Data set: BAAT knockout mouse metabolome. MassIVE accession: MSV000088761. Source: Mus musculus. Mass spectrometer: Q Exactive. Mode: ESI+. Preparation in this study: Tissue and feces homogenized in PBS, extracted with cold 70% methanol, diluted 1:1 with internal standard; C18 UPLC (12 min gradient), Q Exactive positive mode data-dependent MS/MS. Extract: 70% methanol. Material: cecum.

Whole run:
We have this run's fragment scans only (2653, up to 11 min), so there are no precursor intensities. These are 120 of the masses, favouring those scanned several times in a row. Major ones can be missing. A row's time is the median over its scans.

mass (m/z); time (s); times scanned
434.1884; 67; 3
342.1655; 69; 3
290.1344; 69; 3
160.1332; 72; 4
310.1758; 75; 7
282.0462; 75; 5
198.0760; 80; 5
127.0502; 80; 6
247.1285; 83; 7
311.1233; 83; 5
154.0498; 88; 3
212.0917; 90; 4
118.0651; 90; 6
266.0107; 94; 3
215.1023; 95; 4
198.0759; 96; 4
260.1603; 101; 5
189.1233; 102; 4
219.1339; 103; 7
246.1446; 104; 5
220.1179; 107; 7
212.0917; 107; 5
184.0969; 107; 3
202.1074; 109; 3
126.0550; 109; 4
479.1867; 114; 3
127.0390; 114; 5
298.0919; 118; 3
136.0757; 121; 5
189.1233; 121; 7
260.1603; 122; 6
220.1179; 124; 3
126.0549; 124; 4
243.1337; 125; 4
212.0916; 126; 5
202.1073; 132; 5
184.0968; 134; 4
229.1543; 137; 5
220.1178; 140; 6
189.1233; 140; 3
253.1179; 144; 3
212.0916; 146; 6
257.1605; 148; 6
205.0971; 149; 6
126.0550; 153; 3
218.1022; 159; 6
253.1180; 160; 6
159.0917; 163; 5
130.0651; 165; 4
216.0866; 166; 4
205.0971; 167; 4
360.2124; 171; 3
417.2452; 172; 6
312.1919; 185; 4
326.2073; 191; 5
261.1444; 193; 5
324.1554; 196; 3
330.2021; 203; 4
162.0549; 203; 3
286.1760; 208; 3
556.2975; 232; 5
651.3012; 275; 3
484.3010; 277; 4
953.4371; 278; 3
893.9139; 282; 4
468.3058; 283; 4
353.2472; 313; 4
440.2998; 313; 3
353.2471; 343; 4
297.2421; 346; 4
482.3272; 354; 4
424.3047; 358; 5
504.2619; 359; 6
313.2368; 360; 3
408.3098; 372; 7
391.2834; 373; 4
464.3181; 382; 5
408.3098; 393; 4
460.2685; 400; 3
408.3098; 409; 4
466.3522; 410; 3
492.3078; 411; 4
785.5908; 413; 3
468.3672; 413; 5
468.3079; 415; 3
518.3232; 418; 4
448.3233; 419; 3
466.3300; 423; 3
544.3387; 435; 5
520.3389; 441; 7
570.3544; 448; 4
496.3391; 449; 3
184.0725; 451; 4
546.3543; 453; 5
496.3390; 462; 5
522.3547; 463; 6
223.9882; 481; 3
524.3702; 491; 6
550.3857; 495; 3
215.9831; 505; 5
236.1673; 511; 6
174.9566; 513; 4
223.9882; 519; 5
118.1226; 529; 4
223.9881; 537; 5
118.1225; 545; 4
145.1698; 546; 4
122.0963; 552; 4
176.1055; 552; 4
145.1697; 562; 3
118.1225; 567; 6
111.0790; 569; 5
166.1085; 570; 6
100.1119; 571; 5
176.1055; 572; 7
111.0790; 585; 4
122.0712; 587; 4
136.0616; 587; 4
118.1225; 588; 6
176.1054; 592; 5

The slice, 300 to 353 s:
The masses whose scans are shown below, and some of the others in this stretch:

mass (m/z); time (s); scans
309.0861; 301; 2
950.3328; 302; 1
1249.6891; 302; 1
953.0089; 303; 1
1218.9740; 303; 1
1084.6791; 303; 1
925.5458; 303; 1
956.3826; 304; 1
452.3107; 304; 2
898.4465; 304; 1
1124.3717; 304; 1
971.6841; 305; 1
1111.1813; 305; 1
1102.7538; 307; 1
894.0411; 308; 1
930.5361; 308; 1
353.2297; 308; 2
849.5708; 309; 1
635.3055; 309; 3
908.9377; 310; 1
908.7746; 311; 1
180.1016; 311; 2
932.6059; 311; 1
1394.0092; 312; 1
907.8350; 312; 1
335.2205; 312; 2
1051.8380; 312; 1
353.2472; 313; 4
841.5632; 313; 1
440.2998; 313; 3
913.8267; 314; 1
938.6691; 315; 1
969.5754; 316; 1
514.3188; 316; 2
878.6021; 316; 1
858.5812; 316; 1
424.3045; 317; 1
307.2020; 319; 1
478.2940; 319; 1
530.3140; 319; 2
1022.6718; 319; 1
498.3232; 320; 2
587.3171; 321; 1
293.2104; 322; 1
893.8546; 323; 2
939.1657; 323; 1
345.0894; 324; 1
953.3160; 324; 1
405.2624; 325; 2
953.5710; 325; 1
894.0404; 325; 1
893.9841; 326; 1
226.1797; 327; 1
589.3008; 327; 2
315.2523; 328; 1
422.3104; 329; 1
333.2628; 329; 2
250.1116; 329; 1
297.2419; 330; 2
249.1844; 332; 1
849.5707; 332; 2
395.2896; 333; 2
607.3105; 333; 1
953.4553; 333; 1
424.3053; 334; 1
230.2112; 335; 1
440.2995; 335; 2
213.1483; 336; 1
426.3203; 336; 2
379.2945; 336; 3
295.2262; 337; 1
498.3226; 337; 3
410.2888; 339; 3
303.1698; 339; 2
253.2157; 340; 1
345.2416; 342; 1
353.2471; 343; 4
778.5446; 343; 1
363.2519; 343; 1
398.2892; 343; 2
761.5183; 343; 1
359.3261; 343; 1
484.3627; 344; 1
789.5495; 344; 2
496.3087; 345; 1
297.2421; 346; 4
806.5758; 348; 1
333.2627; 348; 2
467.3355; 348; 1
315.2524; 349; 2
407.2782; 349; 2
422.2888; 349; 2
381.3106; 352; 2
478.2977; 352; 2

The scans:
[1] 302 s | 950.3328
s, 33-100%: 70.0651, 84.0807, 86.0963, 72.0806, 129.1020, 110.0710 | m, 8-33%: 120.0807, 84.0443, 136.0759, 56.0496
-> Small ions: 136.0759 C8H10NO+, 129.1020 C6H13N2O+, 120.0807 C8H10N+, 110.0710 C5H8N3+, 86.0963 C5H12N+, 84.0807 C5H10N+, 84.0443 C4H6NO+, 72.0806 C4H10N+, 70.0651 C4H8N+, 56.0496 C3H6N+.

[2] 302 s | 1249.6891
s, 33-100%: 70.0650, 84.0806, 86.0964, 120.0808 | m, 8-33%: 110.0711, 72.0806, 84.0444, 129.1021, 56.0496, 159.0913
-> Small ions: 159.0913 C10H11N2+, 129.1021 C6H13N2O+, 120.0808 C8H10N+, 110.0711 C5H8N3+, 86.0964 C5H12N+, 84.0806 C5H10N+, 84.0444 C4H6NO+, 72.0806 C4H10N+, 70.0650 C4H8N+, 56.0496 C3H6N+.

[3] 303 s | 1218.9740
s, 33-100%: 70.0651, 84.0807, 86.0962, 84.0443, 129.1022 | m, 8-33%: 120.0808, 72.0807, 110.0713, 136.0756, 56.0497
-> Small ions: 136.0756 C8H10NO+, 129.1022 C6H13N2O+, 120.0808 C8H10N+, 110.0713 C5H8N3+, 86.0962 C5H12N+, 84.0807 C5H10N+, 84.0443 C4H6NO+, 72.0807 C4H10N+, 70.0651 C4H8N+, 56.0497 C3H6N+.

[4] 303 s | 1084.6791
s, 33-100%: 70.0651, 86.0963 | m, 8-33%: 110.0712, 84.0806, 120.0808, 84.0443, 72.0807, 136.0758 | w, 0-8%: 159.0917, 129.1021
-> Small ions: 159.0917 C10H11N2+, 136.0758 C8H10NO+, 129.1021 C6H13N2O+, 120.0808 C8H10N+, 110.0712 C5H8N3+, 86.0963 C5H12N+, 84.0806 C5H10N+, 84.0443 C4H6NO+, 72.0807 C4H10N+, 70.0651 C4H8N+.

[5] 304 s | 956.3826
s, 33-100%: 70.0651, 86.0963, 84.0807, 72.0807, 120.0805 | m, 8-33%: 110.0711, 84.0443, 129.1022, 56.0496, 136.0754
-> Small ions: 136.0754 C8H10NO+, 129.1022 C6H13N2O+, 120.0805 C8H10N+, 110.0711 C5H8N3+, 86.0963 C5H12N+, 84.0807 C5H10N+, 84.0443 C4H6NO+, 72.0807 C4H10N+, 70.0651 C4H8N+, 56.0496 C3H6N+.

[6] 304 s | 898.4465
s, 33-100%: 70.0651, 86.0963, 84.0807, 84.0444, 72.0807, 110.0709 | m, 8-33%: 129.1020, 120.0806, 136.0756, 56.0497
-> Small ions: 136.0756 C8H10NO+, 129.1020 C6H13N2O+, 120.0806 C8H10N+, 110.0709 C5H8N3+, 86.0963 C5H12N+, 84.0807 C5H10N+, 84.0444 C4H6NO+, 72.0807 C4H10N+, 70.0651 C4H8N+, 56.0497 C3H6N+.

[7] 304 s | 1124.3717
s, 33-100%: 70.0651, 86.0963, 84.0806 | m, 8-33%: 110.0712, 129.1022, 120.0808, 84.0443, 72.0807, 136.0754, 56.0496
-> Small ions: 136.0754 C8H10NO+, 129.1022 C6H13N2O+, 120.0808 C8H10N+, 110.0712 C5H8N3+, 86.0963 C5H12N+, 84.0806 C5H10N+, 84.0443 C4H6NO+, 72.0807 C4H10N+, 70.0651 C4H8N+, 56.0496 C3H6N+.

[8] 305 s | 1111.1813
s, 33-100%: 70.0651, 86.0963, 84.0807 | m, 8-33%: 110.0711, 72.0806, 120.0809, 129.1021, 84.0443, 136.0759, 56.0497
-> Small ions: 136.0759 C8H10NO+, 129.1021 C6H13N2O+, 120.0809 C8H10N+, 110.0711 C5H8N3+, 86.0963 C5H12N+, 84.0807 C5H10N+, 84.0443 C4H6NO+, 72.0806 C4H10N+, 70.0651 C4H8N+, 56.0497 C3H6N+.

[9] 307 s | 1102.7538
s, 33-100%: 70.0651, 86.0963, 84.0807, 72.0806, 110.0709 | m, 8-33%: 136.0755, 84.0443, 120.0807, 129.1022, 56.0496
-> Small ions: 136.0755 C8H10NO+, 129.1022 C6H13N2O+, 120.0807 C8H10N+, 110.0709 C5H8N3+, 86.0963 C5H12N+, 84.0807 C5H10N+, 84.0443 C4H6NO+, 72.0806 C4H10N+, 70.0651 C4H8N+, 56.0496 C3H6N+.

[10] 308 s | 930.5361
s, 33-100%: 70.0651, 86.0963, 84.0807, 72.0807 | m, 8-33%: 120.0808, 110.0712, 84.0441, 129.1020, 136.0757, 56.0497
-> Small ions: 136.0757 C8H10NO+, 129.1020 C6H13N2O+, 120.0808 C8H10N+, 110.0712 C5H8N3+, 86.0963 C5H12N+, 84.0807 C5H10N+, 84.0441 C4H6NO+, 72.0807 C4H10N+, 70.0651 C4H8N+, 56.0497 C3H6N+.

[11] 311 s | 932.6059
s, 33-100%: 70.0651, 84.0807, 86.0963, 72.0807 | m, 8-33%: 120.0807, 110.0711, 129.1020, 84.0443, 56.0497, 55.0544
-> Small ions: 129.1020 C6H13N2O+, 120.0807 C8H10N+, 110.0711 C5H8N3+, 86.0963 C5H12N+, 84.0807 C5H10N+, 84.0443 C4H6NO+, 72.0807 C4H10N+, 70.0651 C4H8N+, 56.0497 C3H6N+, 55.0544 C4H7+.

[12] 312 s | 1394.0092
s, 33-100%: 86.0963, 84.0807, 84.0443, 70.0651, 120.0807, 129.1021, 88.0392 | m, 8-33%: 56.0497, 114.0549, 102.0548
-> Small ions: 129.1021 C6H13N2O+, 120.0807 C8H10N+, 114.0549 C5H8NO2+, 102.0548 C4H8NO2+, 88.0392 C3H6NO2+, 86.0963 C5H12N+, 84.0807 C5H10N+, 84.0443 C4H6NO+, 70.0651 C4H8N+, 56.0497 C3H6N+.

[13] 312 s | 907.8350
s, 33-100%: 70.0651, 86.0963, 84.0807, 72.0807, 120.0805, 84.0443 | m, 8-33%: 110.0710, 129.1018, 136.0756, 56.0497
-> Small ions: 136.0756 C8H10NO+, 120.0805 C8H10N+, 110.0710 C5H8N3+, 86.0963 C5H12N+, 84.0807 C5H10N+, 84.0443 C4H6NO+, 72.0807 C4H10N+, 70.0651 C4H8N+, 56.0497 C3H6N+.

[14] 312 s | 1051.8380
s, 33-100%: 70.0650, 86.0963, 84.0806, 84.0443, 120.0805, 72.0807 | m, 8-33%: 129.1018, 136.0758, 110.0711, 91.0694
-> Small ions: 136.0758 C8H10NO+, 120.0805 C8H10N+, 110.0711 C5H8N3+, 86.0963 C5H12N+, 84.0806 C5H10N+, 84.0443 C4H6NO+, 72.0807 C4H10N+, 70.0650 C4H8N+.

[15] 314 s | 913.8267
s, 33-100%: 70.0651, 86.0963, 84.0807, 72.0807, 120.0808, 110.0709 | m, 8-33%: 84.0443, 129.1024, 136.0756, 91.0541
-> Small ions: 136.0756 C8H10NO+, 129.1024 C6H13N2O+, 120.0808 C8H10N+, 110.0709 C5H8N3+, 91.0541 C7H7+, 86.0963 C5H12N+, 84.0807 C5H10N+, 84.0443 C4H6NO+, 72.0807 C4H10N+, 70.0651 C4H8N+.

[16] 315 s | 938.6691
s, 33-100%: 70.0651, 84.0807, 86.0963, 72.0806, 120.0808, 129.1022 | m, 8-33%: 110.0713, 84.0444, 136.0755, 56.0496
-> Small ions: 136.0755 C8H10NO+, 129.1022 C6H13N2O+, 120.0808 C8H10N+, 110.0713 C5H8N3+, 86.0963 C5H12N+, 84.0807 C5H10N+, 84.0444 C4H6NO+, 72.0806 C4H10N+, 70.0651 C4H8N+, 56.0496 C3H6N+.

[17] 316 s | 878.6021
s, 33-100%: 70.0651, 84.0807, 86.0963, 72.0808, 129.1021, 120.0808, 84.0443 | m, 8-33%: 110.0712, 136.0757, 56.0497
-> Small ions: 136.0757 C8H10NO+, 129.1021 C6H13N2O+, 120.0808 C8H10N+, 110.0712 C5H8N3+, 86.0963 C5H12N+, 84.0807 C5H10N+, 84.0443 C4H6NO+, 72.0808 C4H10N+, 70.0651 C4H8N+, 56.0497 C3H6N+.

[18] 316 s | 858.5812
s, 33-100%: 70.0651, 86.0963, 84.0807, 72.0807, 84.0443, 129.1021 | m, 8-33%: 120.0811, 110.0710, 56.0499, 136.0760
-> Small ions: 136.0760 C8H10NO+, 129.1021 C6H13N2O+, 120.0811 C8H10N+, 110.0710 C5H8N3+, 86.0963 C5H12N+, 84.0807 C5H10N+, 84.0443 C4H6NO+, 72.0807 C4H10N+, 70.0651 C4H8N+, 56.0499 C3H6N+.

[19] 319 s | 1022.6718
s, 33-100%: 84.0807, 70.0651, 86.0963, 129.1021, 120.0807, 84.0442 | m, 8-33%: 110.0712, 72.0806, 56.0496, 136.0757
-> Best ion formula, uncertain: C52H92N7O13+. (p = 0.52).
Annotated peaks:
- 136.0757: C8H10NO+
- 129.1021: C6H13N2O+
- 120.0807: C8H10N+
- 110.0712: C5H8N3+
- 86.0963: C5H12N+
- 84.0807: C5H10N+
- 84.0442: C4H6NO+
- 72.0806: C4H10N+
- 70.0651: C4H8N+
- 56.0496: C3H6N+

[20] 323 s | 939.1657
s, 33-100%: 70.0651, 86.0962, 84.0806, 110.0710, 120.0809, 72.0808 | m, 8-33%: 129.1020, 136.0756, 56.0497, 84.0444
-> Small ions: 136.0756 C8H10NO+, 129.1020 C6H13N2O+, 120.0809 C8H10N+, 110.0710 C5H8N3+, 86.0962 C5H12N+, 84.0806 C5H10N+, 84.0444 C4H6NO+, 72.0808 C4H10N+, 70.0651 C4H8N+, 56.0497 C3H6N+.

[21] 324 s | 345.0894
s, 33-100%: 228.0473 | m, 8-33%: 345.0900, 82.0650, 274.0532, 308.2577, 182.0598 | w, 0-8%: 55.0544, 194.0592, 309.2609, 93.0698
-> C17H17N2O4S+; most likely C17H16N2O4S as [M+H]+. No structure assigned. (p = 0.80).
Annotated peaks:
- 345.0900: C17H17N2O4S+ precursor
- 274.0532: C14H12NO3S+ (loss of C3H5NO)
- 228.0473: C13H10NOS+ (loss of C4H7NO3)
- 194.0592: C13H8NO+ (loss of C4H9NO3S)
- 182.0598: C12H8NO+ (loss of C5H9NO3S)
- 93.0698: C7H9+
- 82.0650: C5H8N+
- 55.0544: C4H7+

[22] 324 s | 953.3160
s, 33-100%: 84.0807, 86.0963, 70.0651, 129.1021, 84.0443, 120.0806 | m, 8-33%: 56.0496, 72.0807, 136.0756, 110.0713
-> Best ion formula, uncertain: C46H53N2O20+. This ion alone may not settle the call. (p = 0.70).
Annotated peaks:
- 136.0756: C8H10NO+
- 129.1021: C6H13N2O+
- 120.0806: C8H10N+
- 86.0963: C5H12N+
- 84.0807: C5H10N+
- 84.0443: C4H6NO+
- 72.0807: C4H10N+
- 70.0651: C4H8N+
- 56.0496: C3H6N+

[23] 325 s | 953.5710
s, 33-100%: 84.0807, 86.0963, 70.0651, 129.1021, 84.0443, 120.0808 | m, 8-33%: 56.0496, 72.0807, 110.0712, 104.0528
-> Small ions: 129.1021 C6H13N2O+, 120.0808 C8H10N+, 110.0712 C5H8N3+, 86.0963 C5H12N+, 84.0807 C5H10N+, 84.0443 C4H6NO+, 72.0807 C4H10N+, 70.0651 C4H8N+, 56.0496 C3H6N+.

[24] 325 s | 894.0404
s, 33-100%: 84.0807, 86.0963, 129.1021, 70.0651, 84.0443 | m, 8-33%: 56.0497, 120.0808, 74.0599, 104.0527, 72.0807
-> Small ions: 129.1021 C6H13N2O+, 120.0808 C8H10N+, 86.0963 C5H12N+, 84.0807 C5H10N+, 84.0443 C4H6NO+, 74.0599 C3H8NO+, 72.0807 C4H10N+, 70.0651 C4H8N+, 56.0497 C3H6N+.

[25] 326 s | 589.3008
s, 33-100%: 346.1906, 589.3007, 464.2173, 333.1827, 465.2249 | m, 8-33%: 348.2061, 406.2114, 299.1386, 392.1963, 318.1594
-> C33H41N4O6+; most likely C33H40N4O6 as [M+H]+. No structure assigned. (p = 0.85). Class: Tetrapyrroles and derivatives.
Annotated peaks:
- 589.3007: C33H41N4O6+ precursor
- 464.2173: C26H30N3O5+ (loss of C7H11NO)
- 406.2114: C24H28N3O3+ (loss of C9H13NO3)
- 392.1963: C23H26N3O3+ (loss of C10H15NO3)
- 348.2061: C22H26N3O+
- 346.1906: C22H24N3O+
- 333.1827: C21H23N3O+•
- 318.1594: C20H20N3O+
- 299.1386: C17H19N2O3+
Chance of each structure for C33H40N4O6 [M+H]+:
- CC=C1C(=CC2=NC(=Cc3[nH]c(CC4NC(=O)C(CC)=C4C)c(C)c3CCC(=O)O)C(CCC(=O)O)=C2C)NC(=O)C1C (in silico): 0.10
- none of these: 0.90

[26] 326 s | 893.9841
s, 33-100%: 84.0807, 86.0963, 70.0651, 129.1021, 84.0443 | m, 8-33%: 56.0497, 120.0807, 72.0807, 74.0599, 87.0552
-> Small ions: 129.1021 C6H13N2O+, 120.0807 C8H10N+, 87.0552 C3H7N2O+, 86.0963 C5H12N+, 84.0807 C5H10N+, 84.0443 C4H6NO+, 74.0599 C3H8NO+, 72.0807 C4H10N+, 70.0651 C4H8N+, 56.0497 C3H6N+.

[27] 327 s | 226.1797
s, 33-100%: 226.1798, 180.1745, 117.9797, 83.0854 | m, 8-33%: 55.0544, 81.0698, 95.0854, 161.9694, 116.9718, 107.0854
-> Best ion formula, uncertain: C13H24NO2+. (p = 0.81).
Annotated peaks:
- 226.1798: C13H24NO2+ precursor
- 180.1745: C12H22N+ (loss of CH2O2)
- 107.0854: C8H11+ (loss of C5H13NO2)
- 95.0854: C7H11+ (loss of C6H13NO2)
- 83.0854: C6H11+ (loss of C7H13NO2)
- 81.0698: C6H9+ (loss of C7H15NO2)
- 55.0544: C4H7+ (loss of C9H17NO2)
Chance of each structure for C13H25NO3 [M+H-H2O]+:
- 13-amino-13-oxotridecanoic acid, NC(=O)CCCCCCCCCCCC(=O)O (in silico): 0.11
- none of these: 0.89

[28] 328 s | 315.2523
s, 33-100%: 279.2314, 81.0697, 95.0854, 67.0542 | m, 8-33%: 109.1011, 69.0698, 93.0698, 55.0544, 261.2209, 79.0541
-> Tentatively the lipid FA 18:1;O2 (C18H34O4, [M+H]+). (p = 0.55).
Annotated peaks:
- 279.2314: C18H31O2+ (loss of 2 H2O)
- 261.2209: C18H29O+ (loss of 3 H2O)
- 109.1011: C8H13+
- 95.0854: C7H11+
- 93.0698: C7H9+
- 81.0697: C6H9+
- 79.0541: C6H7+
- 69.0698: C5H9+
- 67.0542: C5H7+
- 55.0544: C4H7+

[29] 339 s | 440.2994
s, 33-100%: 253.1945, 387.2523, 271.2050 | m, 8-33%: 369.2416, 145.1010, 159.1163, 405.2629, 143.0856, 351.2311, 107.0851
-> C24H42NO6+; most likely C24H38O6 as [M+NH4]+. No structure assigned. (p = 0.99).
Annotated peaks:
- 405.2629: C24H37O5+ (loss of H2O + NH3)
- 387.2523: C24H35O4+ (loss of 2 H2O + NH3)
- 369.2416: C24H33O3+
- 351.2311: C24H31O2+
- 159.1163: C12H15+
- 145.1010: C11H13+
- 143.0856: C11H11+
- 107.0851: C8H11+
Chance of each structure for C24H38O6 [M+NH4]+:
- CC(C(=O)CC(=O)O)C1CCC2C3C(O)CC4CC(O)CCC4(C)C3CC(O)C12C (in silico): 0.17
- none of these: 0.83

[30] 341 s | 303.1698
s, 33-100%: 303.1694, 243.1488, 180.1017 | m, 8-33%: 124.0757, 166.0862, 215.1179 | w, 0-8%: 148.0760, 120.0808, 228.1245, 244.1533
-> Tentatively CCC1=C(C)C(=O)NC1=Cc1[nH]c(C)c(CCC(=O)O)c1C or a related isomer (C17H22N2O3, [M+H]+). (p = 0.51).
Annotated peaks:
- 303.1694: C17H23N2O3+ precursor
- 243.1488: C15H19N2O+ (loss of C2H4O2)
- 215.1179: C13H15N2O+ (loss of C4H8O2)
- 180.1017: C10H14NO2+ (loss of C7H9NO)
- 166.0862: C9H12NO2+ (loss of C8H11NO)
- 148.0760: C9H10NO+ (loss of C8H13NO2)
- 124.0757: C7H10NO+ (loss of C10H13NO2)
- 120.0808: C8H10N+ (loss of C9H13NO3)
Chance of each structure for C17H22N2O3 [M+H]+:
- CCC1=C(C)C(=O)NC1=Cc1[nH]c(C)c(CCC(=O)O)c1C: 0.36
- CCC1=C(CC)C(=Cc2[nH]cc(CCC(=O)O)c2C)NC1=O: 0.03
- none of these: 0.61

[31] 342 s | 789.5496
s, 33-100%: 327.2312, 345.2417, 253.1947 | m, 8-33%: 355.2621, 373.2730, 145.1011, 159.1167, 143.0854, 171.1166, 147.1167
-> Tentatively Norcholic acid, CC(CC(=O)O)C1CCC2C3C(O)CC4CC(O)CCC4(C)C3CC(O)C12C or a related isomer (C23H38O5, [2M+H]+). This ion alone may not settle the call. (p = 0.54).
Annotated peaks:
- 373.2730: C24H37O3+
- 355.2621: C24H35O2+
- 345.2417: C22H33O3+
- 327.2312: C22H31O2+
- 253.1947: C19H25+
- 171.1166: C13H15+
- 159.1167: C12H15+
- 147.1167: C11H15+
- 145.1011: C11H13+
- 143.0854: C11H11+

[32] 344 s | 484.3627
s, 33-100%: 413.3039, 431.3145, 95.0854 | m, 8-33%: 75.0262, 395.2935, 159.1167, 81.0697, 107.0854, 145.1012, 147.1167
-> C27H50NO6+; most likely C27H46O6 as [M+NH4]+. No structure assigned. (p = 0.95).
Annotated peaks:
- 431.3145: C27H43O4+ (loss of 2 H2O + NH3)
- 413.3039: C27H41O3+
- 395.2935: C27H39O2+
- 159.1167: C12H15+
- 147.1167: C11H15+
- 145.1012: C11H13+
- 107.0854: C8H11+
- 95.0854: C7H11+
- 81.0697: C6H9+
Chance of each structure for C27H46O6 [M+NH4]+:
- CC(CCC(O)C(C)C(=O)O)C1CCC2C3C(O)CC4CC(O)CCC4(C)C3CC(O)C12C: 0.16
- CC(CCCC(CO)C(=O)O)C1CCC2C3C(O)CC4CC(O)CCC4(C)C3CC(O)C12C: 0.15
- CC(CC(O)CC(C)C1CCC2C3C(O)CC4CC(O)CCC4(C)C3CC(O)C12C)C(=O)O: 0.09
- CC(CCCC(C)C1CCC2C3C(O)C(O)C4CC(O)CCC4(C)C3CC(O)C12C)C(=O)O: 0.04
- CC(CCC(O)C(C)C1CCC2C3C(O)CC4CC(O)CCC4(C)C3CC(O)C12C)C(=O)O: 0.03
- none of these: 0.53

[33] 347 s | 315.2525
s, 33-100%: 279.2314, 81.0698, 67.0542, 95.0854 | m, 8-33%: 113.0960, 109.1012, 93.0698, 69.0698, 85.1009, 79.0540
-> C18H35O4+; most likely C18H34O4 as [M+H]+. No structure assigned. (p = 0.92). Class: Fatty Acyls.
Annotated peaks:
- 279.2314: C18H31O2+ (loss of 2 H2O)
- 113.0960: C7H13O+
- 109.1012: C8H13+
- 95.0854: C7H11+
- 93.0698: C7H9+
- 85.1009: C6H13+
- 81.0698: C6H9+
- 79.0540: C6H7+
- 69.0698: C5H9+
- 67.0542: C5H7+

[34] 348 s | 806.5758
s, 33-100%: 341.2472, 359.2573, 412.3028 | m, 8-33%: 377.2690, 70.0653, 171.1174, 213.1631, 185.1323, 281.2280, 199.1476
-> Appears at about the same time as scan 31, and together they fit one molecule, C23H38O5, as [2M+H]+ there and [2M+NH4]+ here. [2M+NH4]+ of C23H38O5; probably Norcholic acid, CC(CC(=O)O)C1CCC2C3C(O)CC4CC(O)CCC4(C)C3CC(O)C12C or a near isomer. This ion alone may not settle the call. (p = 0.85).
Annotated peaks:
- 377.2690: C23H37O4+
- 359.2573: C23H35O3+
- 341.2472: C23H33O2+
- 213.1631: C16H21+
- 199.1476: C15H19+
- 185.1323: C14H17+
- 171.1174: C13H15+
- 70.0653: C4H8N+

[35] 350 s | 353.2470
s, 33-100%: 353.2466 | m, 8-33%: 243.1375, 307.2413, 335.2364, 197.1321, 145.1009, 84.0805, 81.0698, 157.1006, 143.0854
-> Neutral losses: H2O to 335.2364, CH2O2 to 307.2413. Small ions: 157.1006 C12H13+, 145.1009 C11H13+, 143.0854 C11H11+, 84.0805 C5H10N+, 81.0698 C6H9+.

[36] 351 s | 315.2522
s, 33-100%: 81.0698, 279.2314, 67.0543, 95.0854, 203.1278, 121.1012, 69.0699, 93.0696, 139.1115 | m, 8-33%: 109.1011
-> Tentatively the lipid FA 18:1;O2 (C18H34O4, [M+H]+). (p = 0.55).
Annotated peaks:
- 279.2314: C18H31O2+ (loss of 2 H2O)
- 203.1278: C10H19O4+ (loss of C8H16)
- 139.1115: C9H15O+ (loss of C9H20O3)
- 121.1012: C9H13+
- 109.1011: C8H13+
- 95.0854: C7H11+
- 93.0696: C7H9+
- 81.0698: C6H9+
- 69.0699: C5H9+
- 67.0543: C5H7+

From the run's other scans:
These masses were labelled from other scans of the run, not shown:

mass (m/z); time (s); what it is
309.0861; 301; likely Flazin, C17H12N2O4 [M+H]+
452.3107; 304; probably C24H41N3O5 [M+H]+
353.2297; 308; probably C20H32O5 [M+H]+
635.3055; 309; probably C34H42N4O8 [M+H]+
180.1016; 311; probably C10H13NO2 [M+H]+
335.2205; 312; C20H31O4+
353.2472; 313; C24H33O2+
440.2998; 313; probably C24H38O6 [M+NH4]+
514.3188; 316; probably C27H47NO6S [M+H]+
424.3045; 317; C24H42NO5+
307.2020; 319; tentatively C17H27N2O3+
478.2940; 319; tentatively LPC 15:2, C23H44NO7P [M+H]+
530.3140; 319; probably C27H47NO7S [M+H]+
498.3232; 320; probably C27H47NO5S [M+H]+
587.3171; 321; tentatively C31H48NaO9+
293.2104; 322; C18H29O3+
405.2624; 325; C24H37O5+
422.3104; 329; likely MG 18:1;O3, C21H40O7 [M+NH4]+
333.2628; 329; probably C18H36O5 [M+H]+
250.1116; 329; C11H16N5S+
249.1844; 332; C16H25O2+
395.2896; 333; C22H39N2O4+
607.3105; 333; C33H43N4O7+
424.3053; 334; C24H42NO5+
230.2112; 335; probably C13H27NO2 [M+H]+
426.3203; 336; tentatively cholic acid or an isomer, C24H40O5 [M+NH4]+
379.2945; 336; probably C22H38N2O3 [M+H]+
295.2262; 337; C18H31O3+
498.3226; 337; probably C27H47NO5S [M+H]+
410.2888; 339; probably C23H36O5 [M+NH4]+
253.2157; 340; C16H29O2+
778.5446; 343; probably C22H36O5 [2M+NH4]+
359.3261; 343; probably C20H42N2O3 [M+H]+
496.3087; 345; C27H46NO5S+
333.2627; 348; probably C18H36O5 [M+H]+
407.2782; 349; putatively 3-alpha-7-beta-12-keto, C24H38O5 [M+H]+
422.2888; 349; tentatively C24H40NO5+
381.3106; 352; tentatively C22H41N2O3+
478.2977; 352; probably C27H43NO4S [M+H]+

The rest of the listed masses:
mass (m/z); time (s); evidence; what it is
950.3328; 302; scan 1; unassigned
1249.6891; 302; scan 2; unassigned
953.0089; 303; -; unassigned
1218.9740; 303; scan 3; unassigned
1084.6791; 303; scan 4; unassigned
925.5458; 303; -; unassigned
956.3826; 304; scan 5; unassigned
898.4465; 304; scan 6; unassigned
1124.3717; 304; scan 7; unassigned
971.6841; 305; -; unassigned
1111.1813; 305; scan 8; unassigned
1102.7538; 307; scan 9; unassigned
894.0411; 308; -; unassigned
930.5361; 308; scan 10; unassigned
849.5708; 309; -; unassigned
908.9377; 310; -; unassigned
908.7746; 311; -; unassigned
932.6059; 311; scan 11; unassigned
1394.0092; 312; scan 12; unassigned
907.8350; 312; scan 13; unassigned
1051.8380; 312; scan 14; unassigned
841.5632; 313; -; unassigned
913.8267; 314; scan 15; unassigned
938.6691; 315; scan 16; unassigned
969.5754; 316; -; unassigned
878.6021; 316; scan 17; unassigned
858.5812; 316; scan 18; unassigned
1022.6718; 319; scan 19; tentatively C52H92N7O13+
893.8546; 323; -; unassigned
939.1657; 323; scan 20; unassigned
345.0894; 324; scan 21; probably C17H16N2O4S [M+H]+
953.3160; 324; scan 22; tentatively C46H53N2O20+
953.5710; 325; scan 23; unassigned
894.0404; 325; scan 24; unassigned
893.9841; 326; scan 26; unassigned
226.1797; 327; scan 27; tentatively C13H24NO2+
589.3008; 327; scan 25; probably C33H40N4O6 [M+H]+
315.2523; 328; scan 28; tentatively FA 18:1;O2, C18H34O4 [M+H]+
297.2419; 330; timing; probably [M+H-H2O]+ of the molecule that gives 315.2523 (tentatively FA 18:1;O2)
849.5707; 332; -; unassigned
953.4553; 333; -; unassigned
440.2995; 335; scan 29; probably C24H38O6 [M+NH4]+
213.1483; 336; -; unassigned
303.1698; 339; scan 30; tentatively CCC1=C(C)C(=O)NC1=Cc1[nH]c(C)c(CCC(=O)O)c1C or an isomer, C17H22N2O3 [M+H]+
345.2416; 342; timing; probably [M+H-2H2O]+ of the molecule that gives 778.5446 (C22H36O5)
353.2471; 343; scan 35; unassigned
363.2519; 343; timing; probably [M+H-H2O]+ of the molecule that gives 778.5446 (C22H36O5)
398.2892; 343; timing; probably [M+NH4]+ of the molecule that gives 778.5446 (C22H36O5)
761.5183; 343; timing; probably [2M+H]+ of the molecule that gives 778.5446 (C22H36O5)
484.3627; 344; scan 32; probably C27H46O6 [M+NH4]+
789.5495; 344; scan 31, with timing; probably [2M+H]+ of the molecule that gives 806.5758 (likely Norcholic acid or an isomer)
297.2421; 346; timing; probably [M+H-H2O]+ of the molecule that gives 315.2524 (tentatively FA 18:1;O2)
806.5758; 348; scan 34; likely Norcholic acid or an isomer, C23H38O5 [2M+NH4]+
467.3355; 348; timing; probably [M+H]+ of the molecule that gives 484.3627 (C27H46O6)
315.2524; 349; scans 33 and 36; tentatively FA 18:1;O2, C18H34O4 [M+H]+

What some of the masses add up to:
- At 328 s, 2 masses probably come from one molecule, tentatively FA 18:1;O2 (C18H34O4): 315.2523 [M+H]+ and 297.2419 [M+H-H2O]+.
- At 343 s, 5 masses probably come from one molecule, C22H36O5: 778.5446 [2M+NH4]+, 398.2892 [M+NH4]+, 363.2519 [M+H-H2O]+, 345.2416 [M+H-2H2O]+ and 761.5183 [2M+H]+.
- At 344 s, 2 masses probably come from one molecule, C27H46O6: 484.3627 [M+NH4]+ and 467.3355 [M+H]+.
- At 348 s, 2 masses probably come from one molecule, likely Norcholic acid or an isomer (C23H38O5): 806.5758 [2M+NH4]+ and 789.5495 [2M+H]+.
- At 349 s, 2 masses probably come from one molecule, tentatively FA 18:1;O2 (C18H34O4): 315.2524 [M+H]+ and 297.2421 [M+H-H2O]+.